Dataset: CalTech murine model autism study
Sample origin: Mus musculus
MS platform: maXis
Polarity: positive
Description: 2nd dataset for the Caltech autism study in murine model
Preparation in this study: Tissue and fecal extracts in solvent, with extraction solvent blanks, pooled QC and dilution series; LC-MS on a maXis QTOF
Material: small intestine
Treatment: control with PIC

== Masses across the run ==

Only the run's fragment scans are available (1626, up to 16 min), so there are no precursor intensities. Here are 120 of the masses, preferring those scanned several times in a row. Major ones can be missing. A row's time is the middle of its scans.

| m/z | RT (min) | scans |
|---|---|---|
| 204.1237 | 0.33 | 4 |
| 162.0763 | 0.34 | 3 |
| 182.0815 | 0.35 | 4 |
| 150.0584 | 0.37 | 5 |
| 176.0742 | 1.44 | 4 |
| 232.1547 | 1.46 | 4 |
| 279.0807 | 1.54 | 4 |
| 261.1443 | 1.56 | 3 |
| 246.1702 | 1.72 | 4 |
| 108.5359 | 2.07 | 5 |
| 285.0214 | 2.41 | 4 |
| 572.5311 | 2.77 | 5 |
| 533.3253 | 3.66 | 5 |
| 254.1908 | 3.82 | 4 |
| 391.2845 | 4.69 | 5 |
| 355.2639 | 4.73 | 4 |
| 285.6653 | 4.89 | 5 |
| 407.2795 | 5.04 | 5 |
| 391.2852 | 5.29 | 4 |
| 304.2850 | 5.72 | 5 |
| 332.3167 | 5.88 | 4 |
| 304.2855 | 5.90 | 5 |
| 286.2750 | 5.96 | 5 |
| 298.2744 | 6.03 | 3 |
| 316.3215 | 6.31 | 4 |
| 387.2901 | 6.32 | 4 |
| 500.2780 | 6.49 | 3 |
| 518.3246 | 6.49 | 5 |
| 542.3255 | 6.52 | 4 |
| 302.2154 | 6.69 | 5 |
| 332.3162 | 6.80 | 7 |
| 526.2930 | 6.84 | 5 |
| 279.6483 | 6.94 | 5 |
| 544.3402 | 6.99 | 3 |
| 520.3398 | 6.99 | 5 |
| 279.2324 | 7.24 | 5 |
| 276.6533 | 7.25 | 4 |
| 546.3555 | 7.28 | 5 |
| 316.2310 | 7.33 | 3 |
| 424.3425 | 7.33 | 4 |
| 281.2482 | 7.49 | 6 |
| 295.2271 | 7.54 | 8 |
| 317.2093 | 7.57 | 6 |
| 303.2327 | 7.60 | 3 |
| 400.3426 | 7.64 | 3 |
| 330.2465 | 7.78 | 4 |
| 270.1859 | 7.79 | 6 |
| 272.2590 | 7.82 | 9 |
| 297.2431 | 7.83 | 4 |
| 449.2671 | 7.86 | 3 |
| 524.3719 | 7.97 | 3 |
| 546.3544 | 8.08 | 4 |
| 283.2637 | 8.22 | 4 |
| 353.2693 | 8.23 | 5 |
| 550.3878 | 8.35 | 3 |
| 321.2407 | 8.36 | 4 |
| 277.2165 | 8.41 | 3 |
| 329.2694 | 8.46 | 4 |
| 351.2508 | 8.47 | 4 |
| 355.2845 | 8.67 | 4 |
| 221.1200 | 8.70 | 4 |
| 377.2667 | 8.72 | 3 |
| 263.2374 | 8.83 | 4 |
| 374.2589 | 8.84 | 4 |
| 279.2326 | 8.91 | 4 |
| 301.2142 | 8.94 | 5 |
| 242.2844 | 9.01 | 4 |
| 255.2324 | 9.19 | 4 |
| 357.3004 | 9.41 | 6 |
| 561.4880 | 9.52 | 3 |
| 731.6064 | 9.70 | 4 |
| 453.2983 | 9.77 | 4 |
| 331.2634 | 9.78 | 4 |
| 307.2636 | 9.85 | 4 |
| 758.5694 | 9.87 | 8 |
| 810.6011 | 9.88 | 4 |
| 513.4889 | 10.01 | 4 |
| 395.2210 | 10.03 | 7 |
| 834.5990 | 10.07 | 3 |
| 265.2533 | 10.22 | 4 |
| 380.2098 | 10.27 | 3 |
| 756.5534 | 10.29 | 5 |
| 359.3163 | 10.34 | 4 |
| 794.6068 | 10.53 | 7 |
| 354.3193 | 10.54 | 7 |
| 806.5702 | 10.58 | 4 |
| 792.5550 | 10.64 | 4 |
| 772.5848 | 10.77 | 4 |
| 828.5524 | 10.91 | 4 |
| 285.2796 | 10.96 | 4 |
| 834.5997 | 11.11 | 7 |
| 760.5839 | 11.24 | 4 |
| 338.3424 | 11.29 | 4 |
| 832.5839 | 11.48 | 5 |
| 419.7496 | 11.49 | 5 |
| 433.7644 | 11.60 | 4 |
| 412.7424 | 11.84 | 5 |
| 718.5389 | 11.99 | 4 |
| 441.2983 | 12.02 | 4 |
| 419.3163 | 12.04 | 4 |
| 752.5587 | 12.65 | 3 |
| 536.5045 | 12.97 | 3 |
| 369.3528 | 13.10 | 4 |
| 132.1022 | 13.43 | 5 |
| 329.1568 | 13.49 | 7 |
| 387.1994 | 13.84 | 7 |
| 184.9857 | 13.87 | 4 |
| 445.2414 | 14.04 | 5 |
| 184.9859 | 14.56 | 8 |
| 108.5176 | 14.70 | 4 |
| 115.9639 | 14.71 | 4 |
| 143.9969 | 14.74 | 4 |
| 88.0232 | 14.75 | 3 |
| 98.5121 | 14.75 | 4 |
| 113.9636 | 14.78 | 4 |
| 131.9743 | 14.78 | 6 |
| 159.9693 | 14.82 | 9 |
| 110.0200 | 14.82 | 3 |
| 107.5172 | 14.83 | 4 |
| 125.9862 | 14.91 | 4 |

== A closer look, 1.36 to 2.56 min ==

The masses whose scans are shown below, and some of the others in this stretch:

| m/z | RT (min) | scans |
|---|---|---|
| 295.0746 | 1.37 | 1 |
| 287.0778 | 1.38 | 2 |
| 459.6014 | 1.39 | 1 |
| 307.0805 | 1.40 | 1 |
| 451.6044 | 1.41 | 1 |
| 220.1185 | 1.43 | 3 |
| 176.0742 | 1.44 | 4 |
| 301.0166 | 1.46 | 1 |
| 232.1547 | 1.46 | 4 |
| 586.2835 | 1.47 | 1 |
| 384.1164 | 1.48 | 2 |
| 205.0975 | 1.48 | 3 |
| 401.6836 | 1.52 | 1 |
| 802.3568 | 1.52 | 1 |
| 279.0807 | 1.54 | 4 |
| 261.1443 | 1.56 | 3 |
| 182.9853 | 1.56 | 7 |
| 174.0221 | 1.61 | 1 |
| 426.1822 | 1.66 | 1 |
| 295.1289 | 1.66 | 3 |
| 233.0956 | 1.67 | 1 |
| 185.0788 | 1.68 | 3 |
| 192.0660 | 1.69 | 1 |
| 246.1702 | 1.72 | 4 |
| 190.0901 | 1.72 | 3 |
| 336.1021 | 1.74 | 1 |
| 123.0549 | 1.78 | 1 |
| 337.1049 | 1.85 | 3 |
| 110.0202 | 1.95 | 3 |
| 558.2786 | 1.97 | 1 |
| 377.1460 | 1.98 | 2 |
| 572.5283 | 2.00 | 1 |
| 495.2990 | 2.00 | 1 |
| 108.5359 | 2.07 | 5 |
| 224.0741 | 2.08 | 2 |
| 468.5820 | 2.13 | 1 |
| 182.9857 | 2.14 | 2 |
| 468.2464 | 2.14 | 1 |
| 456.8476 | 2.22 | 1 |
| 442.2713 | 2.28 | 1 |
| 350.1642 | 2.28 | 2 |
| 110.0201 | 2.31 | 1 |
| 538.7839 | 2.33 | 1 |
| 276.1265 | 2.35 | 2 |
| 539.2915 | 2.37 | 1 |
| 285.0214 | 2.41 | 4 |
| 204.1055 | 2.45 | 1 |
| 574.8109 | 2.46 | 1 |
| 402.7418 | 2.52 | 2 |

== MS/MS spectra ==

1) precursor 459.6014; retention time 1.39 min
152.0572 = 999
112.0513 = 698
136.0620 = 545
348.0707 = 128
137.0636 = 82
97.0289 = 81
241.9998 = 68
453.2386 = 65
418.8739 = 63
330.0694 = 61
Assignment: Fragments with one fitting formula: 136.0620 C5H6N5+, 97.0289 C5H5O2+. Possible markers: 136.0620 (protonated adenine). No formula scored well. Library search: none.

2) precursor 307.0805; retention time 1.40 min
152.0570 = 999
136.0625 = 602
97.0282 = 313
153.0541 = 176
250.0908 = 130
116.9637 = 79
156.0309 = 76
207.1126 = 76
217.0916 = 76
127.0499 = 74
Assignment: Fragments with one fitting formula: 153.0541 C8H9O3+, 127.0499 C5H7N2O2+, 97.0282 C5H5O2+. No formula scored well. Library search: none.

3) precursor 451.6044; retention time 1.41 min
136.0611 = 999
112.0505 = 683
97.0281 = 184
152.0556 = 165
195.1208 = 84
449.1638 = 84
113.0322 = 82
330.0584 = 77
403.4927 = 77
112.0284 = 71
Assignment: Fragments with one fitting formula: 112.0505 C4H6N3O+, 97.0281 C5H5O2+. No formula scored well. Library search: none.

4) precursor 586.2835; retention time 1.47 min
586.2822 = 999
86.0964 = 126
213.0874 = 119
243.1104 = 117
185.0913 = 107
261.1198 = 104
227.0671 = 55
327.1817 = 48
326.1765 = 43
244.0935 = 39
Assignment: Best ion formula, uncertain: C24H40N7O10+. (p = 0.52).
Possible structures for C24H39N7O10 [M+H]+ (probability):
40% CCC(C)C(NC(=O)C(N)CCC(N)=O)C(=O)NC(CC(=O)O)C(=O)N1CCCC1C(=O)NC(CC(N)=O)C(=O)O
60% something else
Peak assignments:
586.2822: precursor
327.1817: C18H23N4O2+
261.1198: C9H17N4O5+
185.0913: C8H13N2O3+
86.0964: C5H12N+

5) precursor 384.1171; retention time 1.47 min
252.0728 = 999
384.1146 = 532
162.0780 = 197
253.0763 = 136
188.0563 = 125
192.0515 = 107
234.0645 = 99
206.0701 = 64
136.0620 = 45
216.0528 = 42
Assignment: [M+H]+ of C14H17N5O8: S-N6-succinyladenosine, O=C(O)CC(Nc1ncnc2c1ncn2C1OC(CO)C(O)C1O)C(=O)O. (p = 0.91). Class: Purine nucleosides.
Possible structures for C14H17N5O8 [M+H]+ (probability):
91% S-N6-succinyladenosine, O=C(O)CC(Nc1ncnc2c1ncn2C1OC(CO)C(O)C1O)C(=O)O
9% something else
Peak assignments:
384.1146: precursor
252.0728: C9H10N5O4+ (piece *n1cnc2c(NC(CC(=O)O)C(=O)O)ncnc21)
192.0515: C7H6N5O2+
188.0563: C8H6N5O+
162.0780: C7H8N5+
136.0620: C5H6N5+ protonated adenine

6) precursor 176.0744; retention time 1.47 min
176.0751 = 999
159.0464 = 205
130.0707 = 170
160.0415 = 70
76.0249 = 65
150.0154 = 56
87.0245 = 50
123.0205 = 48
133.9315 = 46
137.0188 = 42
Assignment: Best ion formula, uncertain: C7H14NO2S+. A better scan would help confirm this.

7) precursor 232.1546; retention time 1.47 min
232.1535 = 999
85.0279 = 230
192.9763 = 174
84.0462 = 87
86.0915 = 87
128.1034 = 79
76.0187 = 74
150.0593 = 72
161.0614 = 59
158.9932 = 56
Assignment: Best ion formula, uncertain: C11H22NO4+.

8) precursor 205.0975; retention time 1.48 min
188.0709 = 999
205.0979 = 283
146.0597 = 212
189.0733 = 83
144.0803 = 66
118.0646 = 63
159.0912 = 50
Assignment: [M+H]+ of Tryptophan (C11H12N2O2); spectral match. NC(Cc1c[nH]c2ccccc12)C(=O)O Alternative with the same formula: O=C(O)CNCc1c[nH]c2ccccc12. Belongs to Indoles and derivatives.
Peak assignments:
205.0979: precursor
188.0709: C11H10NO2+ (NH3 lost)
159.0912: C10H11N2+ (CH2O2 lost)
146.0597: C9H8NO+ (C2H5NO lost)
144.0803: C10H10N+ (CH3NO2 lost)
118.0646: C8H8N+ (C3H5NO2 lost)

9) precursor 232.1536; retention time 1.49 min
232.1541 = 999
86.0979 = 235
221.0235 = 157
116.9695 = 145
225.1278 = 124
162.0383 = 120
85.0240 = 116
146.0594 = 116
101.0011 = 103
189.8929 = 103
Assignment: Ion formula C11H22NO4+; adduct and structure open. A better scan would help confirm this.

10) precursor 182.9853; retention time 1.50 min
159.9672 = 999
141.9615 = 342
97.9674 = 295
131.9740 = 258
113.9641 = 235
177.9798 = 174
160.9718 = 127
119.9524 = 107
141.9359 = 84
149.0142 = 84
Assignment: Likely inorganic or metal-containing ion. (p = 0.80)

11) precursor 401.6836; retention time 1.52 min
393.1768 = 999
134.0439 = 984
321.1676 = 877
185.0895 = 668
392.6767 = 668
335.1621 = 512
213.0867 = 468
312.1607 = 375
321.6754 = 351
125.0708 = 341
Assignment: Fragments with one fitting formula: 125.0708 C6H9N2O+. No formula scored well. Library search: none.

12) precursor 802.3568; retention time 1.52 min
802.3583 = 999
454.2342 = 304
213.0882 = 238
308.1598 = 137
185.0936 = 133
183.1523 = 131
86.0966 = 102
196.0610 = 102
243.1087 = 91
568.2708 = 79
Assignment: Fragments with one fitting formula: 86.0966 C5H12N+. Possible markers: 86.0966 (leucine or isoleucine immonium). No formula scored well. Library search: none.

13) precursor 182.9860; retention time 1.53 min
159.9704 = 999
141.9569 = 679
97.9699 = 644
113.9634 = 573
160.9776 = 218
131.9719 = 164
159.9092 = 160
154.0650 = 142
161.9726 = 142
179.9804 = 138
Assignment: Likely inorganic or metal-containing ion. (p = 0.80)

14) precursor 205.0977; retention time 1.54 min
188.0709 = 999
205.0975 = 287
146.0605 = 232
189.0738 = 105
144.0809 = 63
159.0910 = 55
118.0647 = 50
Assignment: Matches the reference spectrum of Tryptophan. Formula C11H12N2O2, ion [M+H]+, structure NC(Cc1c[nH]c2ccccc12)C(=O)O. The isomer O=C(O)CNCc1c[nH]c2ccccc12 fits about as well. (Organoheterocyclic compounds / Indoles and derivatives).
Peak assignments:
205.0975: precursor
188.0709: C11H10NO2+ (NH3 lost)
159.0910: C10H11N2+ (CH2O2 lost)
146.0605: C9H8NO+ (C2H5NO lost)
144.0809: C10H10N+ (CH3NO2 lost)
118.0647: C8H8N+ (C3H5NO2 lost)

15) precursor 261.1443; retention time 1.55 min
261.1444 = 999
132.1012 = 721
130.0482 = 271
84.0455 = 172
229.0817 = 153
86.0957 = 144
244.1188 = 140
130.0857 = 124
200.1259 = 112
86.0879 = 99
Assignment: Ion C11H21N2O5+, likely [M+H]+ of C11H20N2O5; structure open.

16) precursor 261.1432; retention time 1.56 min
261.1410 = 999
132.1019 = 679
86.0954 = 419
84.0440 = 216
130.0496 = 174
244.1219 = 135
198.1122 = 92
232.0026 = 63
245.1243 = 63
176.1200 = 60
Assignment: Fragments with one fitting formula: 132.1019 C6H14NO2+, 130.0496 C5H8NO3+, 84.0440 C4H6NO+. Possible markers: 84.0440 (glutamate or glutamine fragment). No formula scored well. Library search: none.

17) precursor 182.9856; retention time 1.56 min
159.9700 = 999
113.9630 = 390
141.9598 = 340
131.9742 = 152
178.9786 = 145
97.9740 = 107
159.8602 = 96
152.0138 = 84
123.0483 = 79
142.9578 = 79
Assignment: Likely inorganic or metal-containing ion. (p = 0.80)

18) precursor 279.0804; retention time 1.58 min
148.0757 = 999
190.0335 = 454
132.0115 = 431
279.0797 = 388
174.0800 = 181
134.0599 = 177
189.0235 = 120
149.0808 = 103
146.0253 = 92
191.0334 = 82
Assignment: Ion C13H15N2O3S+, likely [M+H]+ of C13H14N2O3S; structure open. A better scan would help confirm this. (p = 0.71).
Possible structures for C13H14N2O3S [M+H]+ (probability):
36% O=C(O)C1CSC(Cc2c[nH]c3ccc(O)cc23)N1
64% something else
Peak assignments:
279.0797: precursor
189.0235: C10H7NOS+•
148.0757: C9H10NO+
134.0599: C8H8NO+
132.0115: C4H6NO2S+

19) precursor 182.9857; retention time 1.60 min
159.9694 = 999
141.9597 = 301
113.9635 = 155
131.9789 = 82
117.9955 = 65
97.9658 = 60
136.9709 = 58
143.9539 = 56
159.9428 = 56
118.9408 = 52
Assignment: Likely inorganic or metal-containing ion. (p = 0.80)

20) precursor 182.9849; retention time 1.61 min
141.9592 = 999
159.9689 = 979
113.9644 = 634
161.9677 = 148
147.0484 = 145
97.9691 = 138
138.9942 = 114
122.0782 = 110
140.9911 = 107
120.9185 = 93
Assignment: Likely inorganic or metal-containing ion. (p = 0.80)

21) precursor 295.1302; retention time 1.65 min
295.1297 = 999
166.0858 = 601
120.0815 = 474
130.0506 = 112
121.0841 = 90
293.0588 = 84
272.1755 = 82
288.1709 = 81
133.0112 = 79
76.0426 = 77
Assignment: [M+H]+ of C14H18N2O5; best candidate, uncertain: Glutamylphenylalanine, NC(CCC(=O)NC(Cc1ccccc1)C(=O)O)C(=O)O. (p = 0.50). Class: Carboxylic acids and derivatives. A better scan would help confirm this.
Possible structures for C14H18N2O5 [M+H]+ (probability):
50% Glutamylphenylalanine, NC(CCC(=O)NC(Cc1ccccc1)C(=O)O)C(=O)O
50% something else
Peak assignments:
166.0858: C9H12NO2+
130.0506: C5H8NO3+
120.0815: C8H10N+

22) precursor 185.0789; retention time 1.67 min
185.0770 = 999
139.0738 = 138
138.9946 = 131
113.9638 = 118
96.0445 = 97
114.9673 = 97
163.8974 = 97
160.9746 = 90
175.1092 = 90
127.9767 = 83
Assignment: Best ion formula, uncertain: C7H14NaO4+. This ion alone may not settle the call.

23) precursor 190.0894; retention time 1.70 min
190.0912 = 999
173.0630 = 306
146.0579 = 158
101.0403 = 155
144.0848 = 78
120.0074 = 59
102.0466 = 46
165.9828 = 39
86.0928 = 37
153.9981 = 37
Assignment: Precursor loses NH3 to 173.0630, CH2O2 to 144.0848. No formula scored well. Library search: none.

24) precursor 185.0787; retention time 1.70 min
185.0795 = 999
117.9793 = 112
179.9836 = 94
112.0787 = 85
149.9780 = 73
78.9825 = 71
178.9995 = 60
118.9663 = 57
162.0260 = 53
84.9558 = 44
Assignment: Best ion formula, uncertain: C7H14NaO4+. The call may need more than this one scan.

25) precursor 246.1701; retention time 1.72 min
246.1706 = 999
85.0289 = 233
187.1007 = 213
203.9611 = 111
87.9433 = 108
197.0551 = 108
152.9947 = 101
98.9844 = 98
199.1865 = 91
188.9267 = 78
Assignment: Best ion formula, uncertain: C12H24NO4+.

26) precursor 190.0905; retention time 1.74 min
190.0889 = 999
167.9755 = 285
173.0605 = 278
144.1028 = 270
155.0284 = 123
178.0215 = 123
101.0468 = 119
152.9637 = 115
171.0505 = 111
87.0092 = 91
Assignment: Best ion formula, uncertain: C8H16NO2S+. A better scan would help confirm this.

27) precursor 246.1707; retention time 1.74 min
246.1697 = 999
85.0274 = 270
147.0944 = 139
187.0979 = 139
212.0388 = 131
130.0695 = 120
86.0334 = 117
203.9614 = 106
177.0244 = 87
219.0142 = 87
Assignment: Best ion formula, uncertain: C12H24NO4+. A better scan would help confirm this.

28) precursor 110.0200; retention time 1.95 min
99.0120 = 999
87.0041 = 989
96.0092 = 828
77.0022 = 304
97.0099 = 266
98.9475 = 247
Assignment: Likely inorganic or metal-containing ion. A better scan would help confirm this. (p = 0.90)

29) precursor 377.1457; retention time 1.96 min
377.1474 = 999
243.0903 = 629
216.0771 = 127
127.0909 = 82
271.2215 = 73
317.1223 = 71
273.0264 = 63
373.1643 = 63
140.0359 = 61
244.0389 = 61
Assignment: Ion formula C17H21N4O6+; adduct and structure open.

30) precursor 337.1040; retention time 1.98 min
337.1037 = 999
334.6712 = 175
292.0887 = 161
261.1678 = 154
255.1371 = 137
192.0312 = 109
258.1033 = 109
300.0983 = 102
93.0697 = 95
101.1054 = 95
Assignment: Fragments with one fitting formula: 93.0697 C7H9+. No formula scored well. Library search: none.

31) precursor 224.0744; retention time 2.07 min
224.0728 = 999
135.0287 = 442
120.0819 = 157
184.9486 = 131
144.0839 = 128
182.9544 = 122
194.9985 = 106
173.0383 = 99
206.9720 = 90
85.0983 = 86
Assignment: Best ion formula, uncertain: C11H14NO2S+. The call may need more than this one scan.

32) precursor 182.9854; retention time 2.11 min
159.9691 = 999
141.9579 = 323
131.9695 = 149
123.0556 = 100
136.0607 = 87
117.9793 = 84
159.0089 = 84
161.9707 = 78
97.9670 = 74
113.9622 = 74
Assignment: Likely inorganic or metal-containing ion. (p = 0.80)

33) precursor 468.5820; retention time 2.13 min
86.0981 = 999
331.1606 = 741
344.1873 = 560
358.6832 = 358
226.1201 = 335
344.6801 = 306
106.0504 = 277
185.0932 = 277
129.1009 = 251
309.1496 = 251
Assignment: Fragments with one fitting formula: 106.0504 C3H8NO3+. No formula scored well. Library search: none.

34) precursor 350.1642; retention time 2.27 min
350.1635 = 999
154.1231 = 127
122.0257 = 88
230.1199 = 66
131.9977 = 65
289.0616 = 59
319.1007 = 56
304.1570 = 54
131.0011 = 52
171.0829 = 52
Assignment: Fragments with one fitting formula: 154.1231 C9H16NO+. No formula scored well. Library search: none.

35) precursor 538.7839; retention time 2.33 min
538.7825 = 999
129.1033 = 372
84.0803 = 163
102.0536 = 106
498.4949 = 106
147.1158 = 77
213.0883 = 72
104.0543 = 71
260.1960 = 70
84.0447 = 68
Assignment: Fragments with one fitting formula: 84.0803 C5H10N+, 84.0447 C4H6NO+. Possible markers: 84.0803 (lysine or pipecolate immonium), 84.0447 (glutamate or glutamine fragment). No formula scored well. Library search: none.

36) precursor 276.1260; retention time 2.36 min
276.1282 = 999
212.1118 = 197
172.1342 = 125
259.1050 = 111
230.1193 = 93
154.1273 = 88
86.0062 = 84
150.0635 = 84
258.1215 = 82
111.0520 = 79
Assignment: Precursor loses CH2O2 to 230.1193. No formula scored well. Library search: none.

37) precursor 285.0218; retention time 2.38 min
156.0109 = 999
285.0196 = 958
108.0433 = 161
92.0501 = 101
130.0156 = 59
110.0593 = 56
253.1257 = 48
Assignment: [M+H]+ of C10H9ClN4O2S, probably Sulfachloropyridazine, Nc1ccc(S(=O)(=O)Nc2ccc(Cl)nn2)cc1. (p = 0.87). Class: Benzene and substituted derivatives.
Possible structures for C10H9ClN4O2S [M+H]+ (probability):
87% Sulfachloropyridazine, Nc1ccc(S(=O)(=O)Nc2ccc(Cl)nn2)cc1
4% Sulfaclozine, Nc1ccc(S(=O)(=O)Nc2cncc(Cl)n2)cc1
9% something else
Peak assignments:
285.0196: precursor
156.0109: C6H6NO2S+ (piece *S(=O)(=O)c1ccc(N)cc1)
130.0156: C4H5ClN3+ (piece *Nc1ccc(Cl)nn1)
110.0593: C6H8NO+
108.0433: C4H4N4+•
92.0501: C6H6N+ (piece *c1ccc(N)cc1)

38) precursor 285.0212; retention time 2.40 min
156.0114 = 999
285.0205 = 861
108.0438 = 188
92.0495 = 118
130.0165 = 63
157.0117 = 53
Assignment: Putatively Sulfachloropyridazine (C10H9ClN4O2S, [M+H]+): Nc1ccc(S(=O)(=O)Nc2ccc(Cl)nn2)cc1 The isomer Sulfaclozine (Nc1ccc(S(=O)(=O)Nc2cncc(Cl)n2)cc1) fits about as well. (Benzenoids > Benzene and substituted derivatives).
Peak assignments:
285.0205: precursor
156.0114: C6H6NO2S+
130.0165: C4H5ClN3+
108.0438: C6H6NO+
92.0495: C6H6N+

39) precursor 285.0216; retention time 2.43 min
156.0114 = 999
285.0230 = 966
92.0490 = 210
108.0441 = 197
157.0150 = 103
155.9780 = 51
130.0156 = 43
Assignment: No formula scored well. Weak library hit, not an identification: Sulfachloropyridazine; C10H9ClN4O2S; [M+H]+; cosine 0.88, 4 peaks.

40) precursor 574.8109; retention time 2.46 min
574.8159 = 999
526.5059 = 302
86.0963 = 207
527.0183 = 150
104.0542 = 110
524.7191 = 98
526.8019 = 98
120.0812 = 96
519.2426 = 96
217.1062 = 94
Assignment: Fragments with one fitting formula: 120.0812 C8H10N+, 86.0963 C5H12N+. Possible markers: 120.0812 (phenylalanine immonium), 86.0963 (leucine or isoleucine immonium). No formula scored well. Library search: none.

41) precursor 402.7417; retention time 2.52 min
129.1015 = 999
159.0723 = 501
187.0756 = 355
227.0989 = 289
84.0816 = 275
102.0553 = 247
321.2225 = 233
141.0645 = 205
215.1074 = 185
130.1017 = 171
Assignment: Fragments with one fitting formula: 102.0553 C4H8NO2+. No formula scored well. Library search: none.

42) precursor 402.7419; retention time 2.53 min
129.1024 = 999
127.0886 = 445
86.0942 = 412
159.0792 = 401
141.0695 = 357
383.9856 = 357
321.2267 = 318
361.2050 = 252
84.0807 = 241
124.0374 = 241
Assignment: Fragments with one fitting formula: 141.0695 C11H9+, 129.1024 C6H13N2O+, 84.0807 C5H10N+. Possible markers: 84.0807 (lysine or pipecolate immonium). No formula scored well. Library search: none.

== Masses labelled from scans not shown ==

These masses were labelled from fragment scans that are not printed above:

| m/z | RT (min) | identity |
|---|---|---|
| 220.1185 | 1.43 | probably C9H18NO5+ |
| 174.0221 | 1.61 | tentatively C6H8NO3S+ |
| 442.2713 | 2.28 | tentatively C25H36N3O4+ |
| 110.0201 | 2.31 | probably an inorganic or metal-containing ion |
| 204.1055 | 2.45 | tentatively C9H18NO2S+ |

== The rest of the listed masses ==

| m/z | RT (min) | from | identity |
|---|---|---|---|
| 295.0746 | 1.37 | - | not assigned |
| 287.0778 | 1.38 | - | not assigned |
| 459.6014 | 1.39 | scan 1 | not assigned |
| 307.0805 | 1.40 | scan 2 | not assigned |
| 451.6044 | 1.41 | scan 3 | not assigned |
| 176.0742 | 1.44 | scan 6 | tentatively C7H14NO2S+ |
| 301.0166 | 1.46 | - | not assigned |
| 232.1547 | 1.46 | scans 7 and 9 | tentatively C11H22NO4+ |
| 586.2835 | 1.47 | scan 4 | tentatively C24H40N7O10+ |
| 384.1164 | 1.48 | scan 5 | S-N6-succinyladenosine, C14H17N5O8 [M+H]+ |
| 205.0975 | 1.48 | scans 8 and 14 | putatively Tryptophan or an isomer, C11H12N2O2 [M+H]+ |
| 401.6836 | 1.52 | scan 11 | not assigned |
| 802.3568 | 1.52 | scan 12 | not assigned |
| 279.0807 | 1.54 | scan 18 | probably C13H14N2O3S [M+H]+ |
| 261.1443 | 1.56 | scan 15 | probably C11H20N2O5 [M+H]+ |
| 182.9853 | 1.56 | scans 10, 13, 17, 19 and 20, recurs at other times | probably an inorganic or metal-containing ion (perhaps background, or a peak's tail) |
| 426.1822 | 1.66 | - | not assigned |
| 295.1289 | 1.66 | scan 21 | tentatively Glutamylphenylalanine, C14H18N2O5 [M+H]+ |
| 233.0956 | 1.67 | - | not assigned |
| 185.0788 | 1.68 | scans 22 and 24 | tentatively C7H14NaO4+ |
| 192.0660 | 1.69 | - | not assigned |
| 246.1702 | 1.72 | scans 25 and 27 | tentatively C12H24NO4+ |
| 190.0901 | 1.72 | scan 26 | tentatively C8H16NO2S+ |
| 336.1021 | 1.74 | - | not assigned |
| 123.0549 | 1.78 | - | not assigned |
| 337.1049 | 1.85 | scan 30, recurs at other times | not assigned (perhaps background, or a peak's tail) |
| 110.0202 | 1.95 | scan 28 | probably an inorganic or metal-containing ion |
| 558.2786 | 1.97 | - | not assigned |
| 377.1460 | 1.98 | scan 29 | probably C17H21N4O6+ |
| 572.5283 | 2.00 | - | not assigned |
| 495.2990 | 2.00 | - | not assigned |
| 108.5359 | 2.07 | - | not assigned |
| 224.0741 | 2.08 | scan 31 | tentatively C11H14NO2S+ |
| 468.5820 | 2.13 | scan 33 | not assigned |
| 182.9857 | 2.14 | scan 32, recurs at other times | probably an inorganic or metal-containing ion (perhaps background, or a peak's tail) |
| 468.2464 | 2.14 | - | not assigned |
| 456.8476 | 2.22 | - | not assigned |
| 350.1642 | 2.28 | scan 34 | not assigned |
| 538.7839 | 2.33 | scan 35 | not assigned |
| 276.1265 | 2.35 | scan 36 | not assigned |
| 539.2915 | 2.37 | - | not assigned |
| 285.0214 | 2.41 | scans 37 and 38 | likely Sulfachloropyridazine, C10H9ClN4O2S [M+H]+, often an added standard |
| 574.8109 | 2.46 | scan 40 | not assigned |
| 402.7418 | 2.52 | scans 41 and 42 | not assigned |